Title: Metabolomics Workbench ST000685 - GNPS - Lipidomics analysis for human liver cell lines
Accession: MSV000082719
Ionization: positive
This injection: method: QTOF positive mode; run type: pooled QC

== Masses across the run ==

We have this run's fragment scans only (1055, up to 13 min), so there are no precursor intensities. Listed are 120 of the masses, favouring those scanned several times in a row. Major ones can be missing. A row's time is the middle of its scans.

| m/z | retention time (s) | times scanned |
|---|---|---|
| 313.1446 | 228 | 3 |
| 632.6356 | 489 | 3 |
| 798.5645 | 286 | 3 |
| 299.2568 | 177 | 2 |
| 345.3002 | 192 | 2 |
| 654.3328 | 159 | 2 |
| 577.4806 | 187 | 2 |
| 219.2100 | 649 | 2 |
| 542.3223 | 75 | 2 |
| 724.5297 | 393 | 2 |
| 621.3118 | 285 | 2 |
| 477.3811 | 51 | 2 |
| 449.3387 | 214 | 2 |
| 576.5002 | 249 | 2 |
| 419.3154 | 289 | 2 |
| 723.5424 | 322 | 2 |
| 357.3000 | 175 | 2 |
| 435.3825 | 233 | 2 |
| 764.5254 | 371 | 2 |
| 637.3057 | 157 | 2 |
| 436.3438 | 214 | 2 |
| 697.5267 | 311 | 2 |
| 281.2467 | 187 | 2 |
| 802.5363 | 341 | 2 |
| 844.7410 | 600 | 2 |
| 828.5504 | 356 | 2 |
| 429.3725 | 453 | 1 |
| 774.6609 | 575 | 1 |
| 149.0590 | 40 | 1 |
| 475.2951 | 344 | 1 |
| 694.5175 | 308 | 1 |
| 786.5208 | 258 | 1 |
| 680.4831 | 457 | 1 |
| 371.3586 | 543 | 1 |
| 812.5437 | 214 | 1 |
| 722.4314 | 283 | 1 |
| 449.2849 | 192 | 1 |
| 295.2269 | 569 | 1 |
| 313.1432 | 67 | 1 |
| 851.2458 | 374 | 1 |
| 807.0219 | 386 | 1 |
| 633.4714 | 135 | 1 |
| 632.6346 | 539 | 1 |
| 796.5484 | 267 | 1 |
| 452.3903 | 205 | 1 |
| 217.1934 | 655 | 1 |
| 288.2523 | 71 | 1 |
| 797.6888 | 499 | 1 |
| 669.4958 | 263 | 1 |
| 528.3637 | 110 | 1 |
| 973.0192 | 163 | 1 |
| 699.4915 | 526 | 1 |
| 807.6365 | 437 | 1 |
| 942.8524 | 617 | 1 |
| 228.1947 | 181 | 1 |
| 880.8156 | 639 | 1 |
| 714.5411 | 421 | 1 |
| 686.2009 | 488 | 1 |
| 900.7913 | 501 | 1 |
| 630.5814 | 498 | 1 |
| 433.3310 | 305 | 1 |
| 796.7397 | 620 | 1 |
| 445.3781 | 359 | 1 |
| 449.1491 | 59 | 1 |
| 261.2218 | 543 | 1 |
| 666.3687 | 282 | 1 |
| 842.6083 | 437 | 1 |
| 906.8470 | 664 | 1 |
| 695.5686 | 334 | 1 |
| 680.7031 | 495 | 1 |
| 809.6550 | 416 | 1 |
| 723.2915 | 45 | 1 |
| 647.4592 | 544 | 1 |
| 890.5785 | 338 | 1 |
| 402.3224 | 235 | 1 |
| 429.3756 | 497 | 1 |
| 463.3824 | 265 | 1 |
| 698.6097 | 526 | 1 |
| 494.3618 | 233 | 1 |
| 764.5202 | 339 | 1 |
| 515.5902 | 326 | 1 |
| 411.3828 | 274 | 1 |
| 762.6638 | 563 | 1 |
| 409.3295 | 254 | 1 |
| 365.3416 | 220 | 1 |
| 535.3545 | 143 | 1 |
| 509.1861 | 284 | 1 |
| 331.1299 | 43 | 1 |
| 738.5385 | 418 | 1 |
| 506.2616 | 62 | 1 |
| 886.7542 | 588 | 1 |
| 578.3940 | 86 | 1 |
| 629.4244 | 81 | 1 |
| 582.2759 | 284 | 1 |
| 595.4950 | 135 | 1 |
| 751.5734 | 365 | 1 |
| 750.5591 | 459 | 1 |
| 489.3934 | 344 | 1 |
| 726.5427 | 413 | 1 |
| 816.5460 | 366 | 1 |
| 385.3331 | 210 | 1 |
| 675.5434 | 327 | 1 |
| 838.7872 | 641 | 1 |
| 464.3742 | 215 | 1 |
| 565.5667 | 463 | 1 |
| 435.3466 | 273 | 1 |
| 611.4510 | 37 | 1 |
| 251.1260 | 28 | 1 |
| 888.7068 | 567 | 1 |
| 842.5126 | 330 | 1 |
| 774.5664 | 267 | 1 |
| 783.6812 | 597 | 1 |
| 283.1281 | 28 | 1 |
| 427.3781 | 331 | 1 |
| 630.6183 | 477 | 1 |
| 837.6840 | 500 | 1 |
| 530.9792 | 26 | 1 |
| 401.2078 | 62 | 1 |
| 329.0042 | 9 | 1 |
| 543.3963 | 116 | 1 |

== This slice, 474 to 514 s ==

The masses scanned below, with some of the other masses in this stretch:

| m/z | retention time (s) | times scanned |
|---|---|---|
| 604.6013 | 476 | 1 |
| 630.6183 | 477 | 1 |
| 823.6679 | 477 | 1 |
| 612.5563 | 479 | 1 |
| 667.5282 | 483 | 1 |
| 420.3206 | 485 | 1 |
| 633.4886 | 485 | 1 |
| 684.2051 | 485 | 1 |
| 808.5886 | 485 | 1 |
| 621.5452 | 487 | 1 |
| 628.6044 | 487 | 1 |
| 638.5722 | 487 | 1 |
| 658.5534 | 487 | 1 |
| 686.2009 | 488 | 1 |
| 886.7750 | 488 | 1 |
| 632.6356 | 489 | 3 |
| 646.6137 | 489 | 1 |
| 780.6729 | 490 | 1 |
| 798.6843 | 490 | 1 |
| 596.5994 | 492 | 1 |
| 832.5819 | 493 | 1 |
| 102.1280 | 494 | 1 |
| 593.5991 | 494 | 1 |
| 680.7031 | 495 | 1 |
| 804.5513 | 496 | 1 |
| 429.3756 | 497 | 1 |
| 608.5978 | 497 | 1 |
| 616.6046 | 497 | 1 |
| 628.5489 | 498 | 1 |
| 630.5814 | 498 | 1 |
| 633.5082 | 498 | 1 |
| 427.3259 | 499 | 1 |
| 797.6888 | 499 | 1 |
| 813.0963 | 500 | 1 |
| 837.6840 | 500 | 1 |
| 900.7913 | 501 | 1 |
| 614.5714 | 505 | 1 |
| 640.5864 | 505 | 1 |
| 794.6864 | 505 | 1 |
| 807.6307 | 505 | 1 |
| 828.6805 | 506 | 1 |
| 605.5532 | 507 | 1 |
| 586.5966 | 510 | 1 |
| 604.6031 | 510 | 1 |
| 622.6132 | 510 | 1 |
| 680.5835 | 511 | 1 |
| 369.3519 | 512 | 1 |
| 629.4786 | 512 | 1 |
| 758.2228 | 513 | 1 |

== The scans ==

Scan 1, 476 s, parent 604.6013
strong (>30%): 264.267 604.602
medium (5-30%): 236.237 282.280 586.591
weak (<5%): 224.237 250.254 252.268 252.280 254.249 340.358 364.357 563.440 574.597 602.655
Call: Level 3: Cer 18:1;O2/22:0 | C40H79NO3 | [M+H-H2O]+.
Fragment ions: 236.237: C16H30N+; 250.254: C17H32N+; 252.268: C17H34N+; 264.267: C18H34N+; 282.280: C18H36NO+; 340.358: C22H46NO+; 586.591: C40H76NO+ loss of H2O; 604.602: precursor

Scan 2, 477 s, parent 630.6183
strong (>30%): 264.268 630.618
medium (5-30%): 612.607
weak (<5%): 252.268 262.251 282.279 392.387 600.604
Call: Fragments are those of a ceramide. Mass fits Cer 18:1;O2/24:1, C42H81NO3, as [M+H-H2O]+.
Fragment ions: 252.268: C17H34N+; 264.268: C18H34N+; 282.279: C18H36NO+; 392.387: C26H50NO+; 600.604: C41H78NO+ loss of CH2O; 612.607: C42H78NO+ loss of H2O; 630.618: precursor

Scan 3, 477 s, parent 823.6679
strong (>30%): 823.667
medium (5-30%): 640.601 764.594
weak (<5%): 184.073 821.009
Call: [M+Na]+ of SM 41:1;O2, C46H93N2O6P. Estimated probability 0.95.
Fragment ions: 764.594: C43H84NNaO6P+ loss of C3H9N; 823.667: precursor

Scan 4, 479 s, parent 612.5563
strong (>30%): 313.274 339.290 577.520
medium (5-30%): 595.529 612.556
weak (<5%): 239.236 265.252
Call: Lipid: DG 16:0_18:1 (C37H70O5, [M+NH4]+). Chain lengths come from the fragments; sn-positions and double-bond positions are open.
Fragment ions: 313.274: C19H37O3+; 339.290: C21H39O3+; 577.520: C37H69O4+ loss of H2O + NH3; 595.529: C37H71O5+ loss of NH3; 612.556: precursor

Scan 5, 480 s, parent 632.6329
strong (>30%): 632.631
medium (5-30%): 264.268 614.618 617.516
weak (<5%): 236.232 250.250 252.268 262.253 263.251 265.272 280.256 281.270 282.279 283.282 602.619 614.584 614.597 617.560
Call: [M+H-H2O]+ of Cer 18:1;O2/24:0, C42H83NO3 (rule-based lipid annotation). Double-bond positions are not determined.
Fragment ions: 252.268: C17H34N+; 262.253: C18H32N+; 264.268: C18H34N+; 282.279: C18H36NO+; 602.619: C41H80NO+ loss of CH2O; 614.618: C42H80NO+ loss of H2O; 632.631: precursor

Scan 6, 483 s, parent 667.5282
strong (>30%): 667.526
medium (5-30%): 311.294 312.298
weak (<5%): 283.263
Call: Tentative composition C41H72NaO5+.
Fragment ions: 283.263: C18H35O2+; 311.294: C20H39O2+; 667.526: precursor

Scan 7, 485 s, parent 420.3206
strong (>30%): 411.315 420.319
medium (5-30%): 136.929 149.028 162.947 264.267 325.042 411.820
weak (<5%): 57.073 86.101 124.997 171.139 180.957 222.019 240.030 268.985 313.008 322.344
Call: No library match. Formula: undetermined. Precursor loses H3PO4 to 322.344. Low-mass fragments fit 171.139 C10H19O2+.

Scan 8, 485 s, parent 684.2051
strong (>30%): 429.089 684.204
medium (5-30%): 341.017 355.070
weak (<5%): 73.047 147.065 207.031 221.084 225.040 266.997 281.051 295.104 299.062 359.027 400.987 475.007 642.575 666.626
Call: Reads as siloxane background ion. Estimated probability 0.95.

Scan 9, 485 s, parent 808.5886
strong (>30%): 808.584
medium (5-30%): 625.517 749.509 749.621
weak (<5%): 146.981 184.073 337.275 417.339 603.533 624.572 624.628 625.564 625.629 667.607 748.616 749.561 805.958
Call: Tentative composition C44H84NNaO8P+. Estimated probability 0.53. Class: Glycerophospholipids.
Fragment ions: 146.981: C2H5NaO4P+; 624.628: C40H82NO3+ loss of C4H2NaO5P; 749.509: C41H75NaO8P+ loss of C3H9N; 808.584: precursor

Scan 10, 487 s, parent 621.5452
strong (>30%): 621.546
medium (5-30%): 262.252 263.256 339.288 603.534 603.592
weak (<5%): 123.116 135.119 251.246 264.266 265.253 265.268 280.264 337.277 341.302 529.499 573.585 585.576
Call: Tentative composition C39H73O5+.
Fragment ions: 265.253: C18H33O+; 339.288: C21H39O3+; 341.302: C21H41O3+; 529.499: C36H65O2+ loss of C3H8O3; 603.534: C39H71O4+ loss of H2O; 621.546: precursor

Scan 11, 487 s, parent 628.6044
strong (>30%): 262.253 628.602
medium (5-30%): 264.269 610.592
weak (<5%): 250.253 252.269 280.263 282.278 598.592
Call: Composition C42H78NO2+; not identified further. Estimated probability 1.00.
Fragment ions: 250.253: C17H32N+; 262.253: C18H32N+; 264.269: C18H34N+; 280.263: C18H34NO+; 282.278: C18H36NO+; 598.592: C41H76NO+ loss of CH2O; 610.592: C42H76NO+ loss of H2O; 628.602: precursor

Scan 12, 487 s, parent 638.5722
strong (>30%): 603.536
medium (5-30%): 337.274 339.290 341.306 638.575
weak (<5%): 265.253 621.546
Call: Level 3: DG 18:1_18:1 | C39H72O5 | [M+NH4]+.
Fragment ions: 337.274: C21H37O3+; 339.290: C21H39O3+; 341.306: C21H41O3+; 603.536: C39H71O4+ loss of H2O + NH3; 638.575: precursor

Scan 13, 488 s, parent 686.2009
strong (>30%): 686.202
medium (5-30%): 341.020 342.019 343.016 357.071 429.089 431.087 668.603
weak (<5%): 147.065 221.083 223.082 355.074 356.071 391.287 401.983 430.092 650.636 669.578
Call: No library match. Formula: undetermined.

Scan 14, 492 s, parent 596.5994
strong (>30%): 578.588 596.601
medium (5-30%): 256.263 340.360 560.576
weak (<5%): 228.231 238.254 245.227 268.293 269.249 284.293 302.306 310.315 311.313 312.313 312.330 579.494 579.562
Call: Probably Cer 38:0;O2, C38H77NO3, as [M+H]+. Estimated probability 0.79.
Fragment ions: 238.254: C16H32N+; 256.263: C16H34NO+; 284.293: C18H38NO+; 560.576: C38H74NO+ loss of 2 H2O; 578.588: C38H76NO2+ loss of H2O; 596.601: precursor

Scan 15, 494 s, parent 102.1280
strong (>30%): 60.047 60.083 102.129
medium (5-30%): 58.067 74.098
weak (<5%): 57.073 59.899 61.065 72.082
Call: Tentative composition C6H16N+.

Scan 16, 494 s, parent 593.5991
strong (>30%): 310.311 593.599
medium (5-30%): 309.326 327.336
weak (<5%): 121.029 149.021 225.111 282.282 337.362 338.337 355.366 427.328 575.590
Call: [M+H]+ of C38H76N2O2; probably CCCCCCCCCCCCCCCCCC(=O)NCCNC(=O)CCCCCCCCCCCCCCCCC or a near isomer. Estimated probability 0.74. Class: Fatty Acyls.
Fragment ions: 309.326: C20H41N2+; 310.311: C20H40NO+; 327.336: C20H43N2O+; 593.599: precursor

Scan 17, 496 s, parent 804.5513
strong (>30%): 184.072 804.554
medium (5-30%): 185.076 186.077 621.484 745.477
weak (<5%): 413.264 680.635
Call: Tentative composition C44H80NNaO8P+. This scan alone may not settle the call. Estimated probability 0.71.
Fragment ions: 745.477: C41H71NaO8P+ loss of C3H9N; 804.554: precursor

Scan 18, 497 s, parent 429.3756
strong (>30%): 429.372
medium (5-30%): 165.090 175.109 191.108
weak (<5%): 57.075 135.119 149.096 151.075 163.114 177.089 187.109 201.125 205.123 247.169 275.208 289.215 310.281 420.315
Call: Tentative composition C29H49O2+. Estimated probability 0.56.
Fragment ions: 149.096: C10H13O+; 151.075: C9H11O2+; 165.090: C10H13O2+; 191.108: C12H15O2+; 205.123: C13H17O2+; 247.169: C16H23O2+ loss of C13H26; 289.215: C19H29O2+ loss of C10H20; 429.372: precursor

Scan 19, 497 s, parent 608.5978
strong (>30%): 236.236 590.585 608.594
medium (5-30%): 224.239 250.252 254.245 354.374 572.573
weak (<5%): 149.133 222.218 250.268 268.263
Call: A weak lead: Cer 39:1;O2, C39H77NO3, [M+H]+. Estimated probability 0.62.
Fragment ions: 224.239: C15H30N+; 236.236: C16H30N+; 250.252: C17H32N+; 268.263: C17H34NO+; 354.374: C23H48NO+; 572.573: C39H74NO+ loss of 2 H2O; 590.585: C39H76NO2+ loss of H2O; 608.594: precursor

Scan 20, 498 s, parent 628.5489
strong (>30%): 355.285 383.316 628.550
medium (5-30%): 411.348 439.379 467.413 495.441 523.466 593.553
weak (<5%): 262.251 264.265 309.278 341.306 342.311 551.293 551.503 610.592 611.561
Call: Lipid: TG 34:0 (C37H70O6, [M+NH4]+).
Fragment ions: 262.251: C18H32N+; 309.278: C20H37O2+; 341.306: C21H41O3+; 355.285: C21H39O4+; 383.316: C23H43O4+; 411.348: C25H47O4+; 439.379: C27H51O4+ loss of C10H23NO2; 495.441: C31H59O4+ loss of C6H15NO2; 551.503: C35H67O4+ loss of C2H7NO2; 628.550: precursor

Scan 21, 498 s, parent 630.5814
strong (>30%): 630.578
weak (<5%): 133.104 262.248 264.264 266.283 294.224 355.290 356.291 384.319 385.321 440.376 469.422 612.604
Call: Appears at about the same time as scan 19, and the two masses fit one molecule, C39H77NO3, as [M+H]+ there and [M+Na]+ here. So this ion is probably C39H77NNaO3+.

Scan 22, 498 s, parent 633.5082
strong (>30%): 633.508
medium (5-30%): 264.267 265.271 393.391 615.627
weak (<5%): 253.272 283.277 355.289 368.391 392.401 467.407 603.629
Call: Elutes with scan 20, and the two masses fit one molecule, C37H70O6, as [M+NH4]+ there and [M+Na]+ here. So this ion is probably C37H70NaO6+.

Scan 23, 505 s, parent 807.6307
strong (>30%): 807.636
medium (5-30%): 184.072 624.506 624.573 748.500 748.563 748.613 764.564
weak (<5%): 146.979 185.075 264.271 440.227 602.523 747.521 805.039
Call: Probably SM 40:2;O2, C45H89N2O6P, as [M+Na]+. Estimated probability 0.77.
Fragment ions: 624.573: C42H74NO2+; 748.563: C42H80NNaO6P+ loss of C3H9N; 807.636: precursor

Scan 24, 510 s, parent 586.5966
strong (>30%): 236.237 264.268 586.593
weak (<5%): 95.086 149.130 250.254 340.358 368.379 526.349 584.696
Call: Ion C40H76NO+, likely [M+H-2H2O]+ of C40H79NO3; structure open. Estimated probability 0.84.
Fragment ions: 236.237: C16H30N+; 250.254: C17H32N+; 264.268: C18H34N+; 586.593: precursor

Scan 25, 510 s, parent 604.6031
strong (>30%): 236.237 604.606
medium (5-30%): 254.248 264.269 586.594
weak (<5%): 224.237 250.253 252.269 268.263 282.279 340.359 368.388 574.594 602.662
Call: Elutes with scan 24, and the two masses fit one molecule, C40H79NO3, as [M+H-2H2O]+ there and [M+H-H2O]+ here. So this ion is probably C40H78NO2+.
Fragment ions: 224.237: C15H30N+; 236.237: C16H30N+; 250.253: C17H32N+; 252.269: C17H34N+; 254.248: C16H32NO+; 264.269: C18H34N+; 282.279: C18H36NO+; 574.594: C39H76NO+ loss of CH2O; 586.594: C40H76NO+ loss of H2O; 604.606: precursor

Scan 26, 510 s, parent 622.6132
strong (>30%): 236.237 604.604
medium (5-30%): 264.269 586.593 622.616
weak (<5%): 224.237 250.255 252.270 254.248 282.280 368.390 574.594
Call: Elutes with scan 24, and the two masses fit one molecule, C40H79NO3, as [M+H-2H2O]+ there and [M+H]+ here. A weak lead: Cer 40:1;O2, C40H79NO3, [M+H]+. Estimated probability 0.56.
Fragment ions: 236.237: C16H30N+; 254.248: C16H32NO+; 264.269: C18H34N+; 282.280: C18H36NO+; 586.593: C40H76NO+ loss of 2 H2O; 604.604: C40H78NO2+ loss of H2O; 622.616: precursor

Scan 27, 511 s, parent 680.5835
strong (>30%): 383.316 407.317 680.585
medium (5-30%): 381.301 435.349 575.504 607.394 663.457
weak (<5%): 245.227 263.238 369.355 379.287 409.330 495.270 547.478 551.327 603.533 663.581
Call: Tentative composition C41H78NO6+.
Fragment ions: 245.227: C18H29+; 263.238: C18H31O+; 381.301: C23H41O4+; 383.316: C23H43O4+; 407.317: C25H43O4+; 409.330: C25H45O4+; 435.349: C27H47O4+; 575.504: C37H67O4+ loss of C4H11NO2; 603.533: C39H71O4+ loss of C2H7NO2; 663.581: C41H77NO5+•; 680.585: precursor

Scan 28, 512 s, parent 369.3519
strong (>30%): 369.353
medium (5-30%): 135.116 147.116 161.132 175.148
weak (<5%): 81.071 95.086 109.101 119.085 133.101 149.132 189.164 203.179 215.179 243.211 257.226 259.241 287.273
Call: Composition C27H45+; not identified further. Estimated probability 1.00. Class: Steroids and steroid derivatives.
Fragment ions: 95.086: C7H11+; 109.101: C8H13+; 119.085: C9H11+; 133.101: C10H13+; 135.116: C10H15+; 147.116: C11H15+; 149.132: C11H17+; 161.132: C12H17+; 175.148: C13H19+ loss of C14H26; 189.164: C14H21+ loss of C13H24; 203.179: C15H23+ loss of C12H22; 215.179: C16H23+ loss of C11H22; 243.211: C18H27+ loss of C9H18; 257.226: C19H29+ loss of C8H16; 259.241: C19H31+ loss of C8H14; 287.273: C21H35+ loss of C6H10; 369.353: precursor

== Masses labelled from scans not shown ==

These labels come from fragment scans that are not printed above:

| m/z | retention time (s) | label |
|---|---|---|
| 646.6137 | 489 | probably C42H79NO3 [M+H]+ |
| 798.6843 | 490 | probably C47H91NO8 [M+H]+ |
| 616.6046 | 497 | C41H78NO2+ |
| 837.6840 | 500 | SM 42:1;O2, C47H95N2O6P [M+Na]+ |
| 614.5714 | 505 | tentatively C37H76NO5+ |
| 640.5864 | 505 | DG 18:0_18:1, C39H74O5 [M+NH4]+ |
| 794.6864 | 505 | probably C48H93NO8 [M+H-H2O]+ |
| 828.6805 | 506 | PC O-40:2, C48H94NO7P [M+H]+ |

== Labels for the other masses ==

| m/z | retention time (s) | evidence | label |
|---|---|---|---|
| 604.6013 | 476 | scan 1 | Cer 18:1;O2/22:0, C40H79NO3 [M+H-H2O]+ |
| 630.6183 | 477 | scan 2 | Cer 18:1;O2/24:1, C42H81NO3 [M+H-H2O]+ |
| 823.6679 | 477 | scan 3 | SM 41:1;O2, C46H93N2O6P [M+Na]+ |
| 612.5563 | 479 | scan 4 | DG 16:0_18:1, C37H70O5 [M+NH4]+ |
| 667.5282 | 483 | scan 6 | tentatively C41H72NaO5+ |
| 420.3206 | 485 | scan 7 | unlabelled |
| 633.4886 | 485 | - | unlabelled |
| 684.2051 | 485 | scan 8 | probably a siloxane background ion |
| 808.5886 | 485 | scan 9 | tentatively C44H84NNaO8P+ |
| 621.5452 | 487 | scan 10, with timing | probably [M+H]+ of the molecule that gives 638.5722 (DG 18:1_18:1) |
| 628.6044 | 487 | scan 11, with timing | probably [M+H-H2O]+ of the molecule that gives 646.6137 (C42H79NO3) |
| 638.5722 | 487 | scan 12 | DG 18:1_18:1, C39H72O5 [M+NH4]+ |
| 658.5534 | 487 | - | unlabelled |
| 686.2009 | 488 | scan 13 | unlabelled |
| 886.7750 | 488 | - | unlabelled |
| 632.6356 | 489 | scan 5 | Cer 18:1;O2/24:0, C42H83NO3 [M+H-H2O]+ |
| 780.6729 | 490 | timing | probably [M+H-H2O]+ of the molecule that gives 798.6843 (C47H91NO8) |
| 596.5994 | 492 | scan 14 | likely Cer 38:0;O2, C38H77NO3 [M+H]+ |
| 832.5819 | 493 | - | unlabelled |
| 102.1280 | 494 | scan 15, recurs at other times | tentatively C6H16N+ (perhaps background, or a peak's tail) |
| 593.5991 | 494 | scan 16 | likely CCCCCCCCCCCCCCCCCC(=O)NCCNC(=O)CCCCCCCCCCCCCCCCC or an isomer, C38H76N2O2 [M+H]+, usually a lab contaminant |
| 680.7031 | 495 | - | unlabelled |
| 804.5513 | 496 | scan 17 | tentatively C44H80NNaO8P+ |
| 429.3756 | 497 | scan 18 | tentatively C29H49O2+ |
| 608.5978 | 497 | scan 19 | tentatively Cer 39:1;O2, C39H77NO3 [M+H]+ |
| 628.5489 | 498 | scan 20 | TG 34:0, C37H70O6 [M+NH4]+ |
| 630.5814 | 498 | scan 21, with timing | probably [M+Na]+ of the molecule that gives 608.5978 (tentatively Cer 39:1;O2) |
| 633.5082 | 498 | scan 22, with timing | probably [M+Na]+ of the molecule that gives 628.5489 (TG 34:0) |
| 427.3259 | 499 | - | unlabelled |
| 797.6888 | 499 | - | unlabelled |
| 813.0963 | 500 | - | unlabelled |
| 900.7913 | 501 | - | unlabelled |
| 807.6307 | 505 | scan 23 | likely SM 40:2;O2, C45H89N2O6P [M+Na]+ |
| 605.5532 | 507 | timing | probably [M+H-H2O]+ of the molecule that gives 640.5864 (DG 18:0_18:1) |
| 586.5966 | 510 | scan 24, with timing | probably [M+H-2H2O]+ of the molecule that gives 622.6132 (tentatively Cer 40:1;O2) |
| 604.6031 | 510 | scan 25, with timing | probably [M+H-H2O]+ of the molecule that gives 622.6132 (tentatively Cer 40:1;O2) |
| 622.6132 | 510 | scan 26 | tentatively Cer 40:1;O2, C40H79NO3 [M+H]+ |
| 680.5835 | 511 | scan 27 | tentatively C41H78NO6+ |
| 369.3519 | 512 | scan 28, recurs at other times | C27H45+ (perhaps background, or a peak's tail) |
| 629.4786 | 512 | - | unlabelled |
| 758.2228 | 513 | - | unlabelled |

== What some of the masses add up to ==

- At 487 s, 2 masses probably come from one molecule, DG 18:1_18:1 (C39H72O5): 638.5722 [M+NH4]+ and 621.5452 [M+H]+.
- At 489 s, 2 masses probably come from one molecule, C42H79NO3: 646.6137 [M+H]+ and 628.6044 [M+H-H2O]+.
- At 490 s, 2 masses probably come from one molecule, C47H91NO8: 798.6843 [M+H]+ and 780.6729 [M+H-H2O]+.
- At 497 s, 2 masses probably come from one molecule, tentatively Cer 39:1;O2 (C39H77NO3): 608.5978 [M+H]+ and 630.5814 [M+Na]+.
- At 498 s, 2 masses probably come from one molecule, TG 34:0 (C37H70O6): 628.5489 [M+NH4]+ and 633.5082 [M+Na]+.
- At 505 s, 2 masses probably come from one molecule, DG 18:0_18:1 (C39H74O5): 640.5864 [M+NH4]+ and 605.5532 [M+H-H2O]+.
- At 510 s, 3 masses probably come from one molecule, tentatively Cer 40:1;O2 (C40H79NO3): 622.6132 [M+H]+, 604.6031 [M+H-H2O]+ and 586.5966 [M+H-2H2O]+.